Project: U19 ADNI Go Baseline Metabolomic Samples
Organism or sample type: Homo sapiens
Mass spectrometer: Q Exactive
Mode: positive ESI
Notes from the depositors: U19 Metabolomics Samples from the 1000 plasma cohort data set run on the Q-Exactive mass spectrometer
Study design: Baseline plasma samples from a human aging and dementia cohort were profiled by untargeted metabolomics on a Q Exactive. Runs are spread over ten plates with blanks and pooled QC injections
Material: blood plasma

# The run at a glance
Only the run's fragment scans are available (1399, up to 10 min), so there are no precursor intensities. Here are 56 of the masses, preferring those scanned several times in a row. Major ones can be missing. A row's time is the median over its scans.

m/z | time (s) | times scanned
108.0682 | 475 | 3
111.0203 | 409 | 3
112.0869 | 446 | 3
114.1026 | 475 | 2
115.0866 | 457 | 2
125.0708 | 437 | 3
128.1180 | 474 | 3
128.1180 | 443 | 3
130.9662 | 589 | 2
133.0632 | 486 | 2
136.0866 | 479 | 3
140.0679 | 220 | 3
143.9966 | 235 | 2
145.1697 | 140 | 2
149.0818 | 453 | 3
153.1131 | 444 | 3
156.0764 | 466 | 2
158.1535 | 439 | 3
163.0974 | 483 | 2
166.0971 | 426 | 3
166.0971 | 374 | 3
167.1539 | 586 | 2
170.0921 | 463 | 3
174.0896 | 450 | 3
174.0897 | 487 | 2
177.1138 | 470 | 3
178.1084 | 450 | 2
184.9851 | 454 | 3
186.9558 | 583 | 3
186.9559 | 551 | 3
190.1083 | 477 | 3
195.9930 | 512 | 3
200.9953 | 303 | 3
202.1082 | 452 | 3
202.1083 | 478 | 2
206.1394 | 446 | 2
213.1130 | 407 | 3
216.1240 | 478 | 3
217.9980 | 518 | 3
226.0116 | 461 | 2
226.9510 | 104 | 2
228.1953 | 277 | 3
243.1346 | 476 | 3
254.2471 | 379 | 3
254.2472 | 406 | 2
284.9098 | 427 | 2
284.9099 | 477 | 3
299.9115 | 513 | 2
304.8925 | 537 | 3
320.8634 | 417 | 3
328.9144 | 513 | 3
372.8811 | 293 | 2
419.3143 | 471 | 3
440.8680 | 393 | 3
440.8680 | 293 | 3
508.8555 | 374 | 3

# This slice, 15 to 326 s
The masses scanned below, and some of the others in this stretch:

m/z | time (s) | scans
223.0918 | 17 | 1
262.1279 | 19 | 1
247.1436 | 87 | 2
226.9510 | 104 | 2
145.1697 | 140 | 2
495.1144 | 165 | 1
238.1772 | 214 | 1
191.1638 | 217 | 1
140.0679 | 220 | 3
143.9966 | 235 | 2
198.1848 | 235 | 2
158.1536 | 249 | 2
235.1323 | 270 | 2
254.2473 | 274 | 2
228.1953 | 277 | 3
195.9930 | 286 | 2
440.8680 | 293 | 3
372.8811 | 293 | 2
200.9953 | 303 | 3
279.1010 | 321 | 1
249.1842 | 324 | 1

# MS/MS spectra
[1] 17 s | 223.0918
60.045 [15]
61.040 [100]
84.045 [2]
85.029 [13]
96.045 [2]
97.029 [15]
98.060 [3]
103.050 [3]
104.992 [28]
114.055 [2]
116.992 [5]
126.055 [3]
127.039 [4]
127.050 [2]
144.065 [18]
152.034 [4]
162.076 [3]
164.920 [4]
Ion C7H15N2O6+, likely [M+H]+ of C7H14N2O6; structure open. (p = 1.00). Likely class: Organooxygen compounds.
Ranked candidates for C7H14N2O6 [M+H]+:
- NC(=O)NC1OC(CO)C(O)C(O)C1O, p=0.49
- none of these, p=0.51
Peak formulas, by exact mass:
- m/z 144.065 C6H10NO3+ (CH5NO3 lost)
- m/z 116.992 C2HN2O4+
- m/z 97.029 C5H5O2+
- m/z 85.029 C4H5O2+
- m/z 60.045 C2H6NO+

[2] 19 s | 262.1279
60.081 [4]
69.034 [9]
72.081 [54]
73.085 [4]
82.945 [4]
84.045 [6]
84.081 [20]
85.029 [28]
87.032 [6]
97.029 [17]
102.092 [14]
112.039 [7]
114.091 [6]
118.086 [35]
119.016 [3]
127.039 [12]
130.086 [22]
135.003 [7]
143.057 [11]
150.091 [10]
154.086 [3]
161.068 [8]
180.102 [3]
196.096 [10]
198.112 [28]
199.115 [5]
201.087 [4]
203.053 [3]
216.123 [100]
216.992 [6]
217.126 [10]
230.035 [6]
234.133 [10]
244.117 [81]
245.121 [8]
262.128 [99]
Composition C11H20NO6+; not identified further. (p = 1.00). Likely class: Carboxylic acids and derivatives.
Ranked candidates for C11H21NO7 [M+H-H2O]+:
- N-(1-Deoxy-1-fructosyl)valine, CC(C)C(NCC1(O)OC(CO)C(O)C1O)C(=O)O, p=0.15
- CC(C)C(NCC(=O)C(O)C(O)C(O)CO)C(=O)O, p=0.10
- N-(1-deoxy-fructopyranos-1-yl)-valine betaine, CC(C)C(NCC1(O)OCC(O)C(O)C1O)C(=O)O, p=0.04
- none of these, p=0.71
Peak formulas, by exact mass:
- m/z 262.128 C11H20NO6+ (precursor)
- m/z 244.117 C11H18NO5+ (H2O lost)
- m/z 234.133 C10H20NO5+ (CO lost)
- m/z 216.123 C10H18NO4+ (CH2O2 lost)
- m/z 198.112 C10H16NO3+ (CH2O2 + H2O lost)
- m/z 196.096 C10H14NO3+
- m/z 150.091 C9H12NO+
- m/z 130.086 C6H12NO2+
- m/z 127.039 C6H7O3+
- m/z 118.086 C5H12NO2+
- m/z 114.091 C6H12NO+
- m/z 112.039 C5H6NO2+
- m/z 102.092 C5H12NO+
- m/z 97.029 C5H5O2+
- m/z 85.029 C4H5O2+
- m/z 84.081 C5H10N+
- m/z 84.045 C4H6NO+
- m/z 72.081 C4H10N+
- m/z 69.034 C4H5O+

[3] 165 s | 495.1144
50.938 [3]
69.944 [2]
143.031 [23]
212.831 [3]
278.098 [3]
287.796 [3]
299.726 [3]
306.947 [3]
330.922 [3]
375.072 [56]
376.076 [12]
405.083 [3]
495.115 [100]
Ion C18H24N4NaO9S+, likely [M+Na]+ of C18H24N4O9S; structure open. (p = 0.93). Likely class: Benzene and substituted derivatives. Another ion of the same compound would help confirm this.
Peak formulas, by exact mass:
- m/z 495.115 C18H24N4NaO9S+ (precursor)
- m/z 405.083 C15H18N4NaO6S+ (C3H6O3 lost)
- m/z 278.098 C9H16N3O7+
- m/z 143.031 C4H8NaO4+

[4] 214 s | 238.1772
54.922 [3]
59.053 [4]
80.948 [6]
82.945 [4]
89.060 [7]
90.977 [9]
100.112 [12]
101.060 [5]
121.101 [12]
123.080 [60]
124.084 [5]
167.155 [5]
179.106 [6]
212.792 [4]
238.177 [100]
Composition C12H25NNaO2+; not identified further. Another ion of the same compound would help confirm this. (p = 0.98).
Peak formulas, by exact mass:
- m/z 238.177 C12H25NNaO2+ (precursor)
- m/z 123.080 C8H11O+
- m/z 121.101 C9H13+
- m/z 101.060 C5H9O2+
- m/z 100.112 C6H14N+

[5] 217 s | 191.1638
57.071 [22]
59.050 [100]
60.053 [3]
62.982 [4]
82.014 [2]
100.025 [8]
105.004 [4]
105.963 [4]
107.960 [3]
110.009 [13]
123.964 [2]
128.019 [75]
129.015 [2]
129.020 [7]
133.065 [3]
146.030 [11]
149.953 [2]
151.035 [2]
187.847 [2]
Ion C10H23O3+, likely [M+H]+ of C10H22O3; structure open. (p = 0.92). Likely class: Organooxygen compounds.
Ranked candidates for C10H22O3 [M+H]+:
- 1-(1-butoxypropan-2-yloxy)propan-2-ol, CCCCOCC(C)OCC(C)O, p=0.27
- 2-(2-butoxypropoxy)propan-1-ol, CCCCOC(C)COC(C)CO, p=0.05
- 3-(3-butoxypropoxy)propan-1-ol, CCCCOCCCOCCCO (in silico), p=0.03
- 1-(2-butoxypropoxy)propan-2-ol, CCCCOC(C)COCC(C)O, p=0.03
- none of these, p=0.62
Peak formulas, by exact mass:
- m/z 59.050 C3H7O+
- m/z 57.071 C4H9+

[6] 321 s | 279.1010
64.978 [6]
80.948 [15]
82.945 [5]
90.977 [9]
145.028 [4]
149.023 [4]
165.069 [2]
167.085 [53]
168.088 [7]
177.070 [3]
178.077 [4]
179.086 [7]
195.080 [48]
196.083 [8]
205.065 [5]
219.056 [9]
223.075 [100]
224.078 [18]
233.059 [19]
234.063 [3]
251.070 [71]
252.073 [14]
Ion C18H15O3+, likely [M+H]+ of C18H14O3; structure open. (p = 0.96).
Ranked candidates for C18H14O3 [M+H]+:
- 2-ethoxy-3-phenylnaphthalene-1,4-dione, CCOC1=C(c2ccccc2)C(=O)c2ccccc2C1=O, p=0.34
- 2-ethoxy-6-phenylnaphthalene-1,4-dione, CCOC1=CC(=O)c2cc(-c3ccccc3)ccc2C1=O, p=0.12
- 2-(4-ethoxyphenyl)naphthalene-1,4-dione, CCOc1ccc(C2=CC(=O)c3ccccc3C2=O)cc1, p=0.05
- 2-ethoxy-5-phenylnaphthalene-1,4-dione, CCOC1=CC(=O)c2c(cccc2-c2ccccc2)C1=O, p=0.03
- none of these, p=0.46
Peak formulas, by exact mass:
- m/z 251.070 C16H11O3+ (C2H4 lost)
- m/z 233.059 C16H9O2+ (C2H6O lost)
- m/z 223.075 C15H11O2+ (C3H4O lost)
- m/z 205.065 C15H9O+ (C3H6O2 lost)
- m/z 195.080 C14H11O+ (C4H4O2 lost)
- m/z 179.086 C14H11+
- m/z 167.085 C13H11+
- m/z 145.028 C9H5O2+

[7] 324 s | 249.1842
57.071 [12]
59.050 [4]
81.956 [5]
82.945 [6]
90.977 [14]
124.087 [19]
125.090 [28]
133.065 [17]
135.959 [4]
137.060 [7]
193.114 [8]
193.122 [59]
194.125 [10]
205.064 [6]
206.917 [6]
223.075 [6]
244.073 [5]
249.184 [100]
Ion C16H25O2+, likely [M+H]+ of C16H24O2; structure open. (p = 0.90).
Ranked candidates for C16H24O2 [M+H]+:
- 3',5'-Bis(tert-butyl)-4'-hydroxyacetophenone, CC(=O)c1cc(C(C)(C)C)c(O)c(C(C)(C)C)c1, p=0.36
- none of these, p=0.64
Peak formulas, by exact mass:
- m/z 249.184 C16H25O2+ (precursor)
- m/z 193.122 C12H17O2+ (C4H8 lost)
- m/z 137.060 C8H9O2+
- m/z 133.065 C9H9O+
- m/z 59.050 C3H7O+
- m/z 57.071 C4H9+

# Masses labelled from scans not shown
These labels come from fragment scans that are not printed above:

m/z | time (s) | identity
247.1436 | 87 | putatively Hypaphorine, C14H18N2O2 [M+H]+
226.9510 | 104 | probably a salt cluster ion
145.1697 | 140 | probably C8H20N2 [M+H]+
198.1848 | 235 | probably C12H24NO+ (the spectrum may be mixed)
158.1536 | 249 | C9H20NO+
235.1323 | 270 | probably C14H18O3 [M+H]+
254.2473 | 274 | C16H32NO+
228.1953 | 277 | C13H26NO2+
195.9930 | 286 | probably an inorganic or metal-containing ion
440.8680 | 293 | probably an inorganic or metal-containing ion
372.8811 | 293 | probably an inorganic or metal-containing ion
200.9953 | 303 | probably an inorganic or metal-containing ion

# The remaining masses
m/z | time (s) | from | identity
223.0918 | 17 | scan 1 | probably C7H14N2O6 [M+H]+
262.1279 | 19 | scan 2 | C11H20NO6+
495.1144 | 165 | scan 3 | probably C18H24N4O9S [M+Na]+
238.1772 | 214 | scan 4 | probably C12H25NNaO2+
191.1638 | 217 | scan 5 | probably C10H22O3 [M+H]+
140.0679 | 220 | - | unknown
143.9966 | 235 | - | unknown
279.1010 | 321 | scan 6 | probably C18H14O3 [M+H]+
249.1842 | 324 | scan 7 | probably C16H24O2 [M+H]+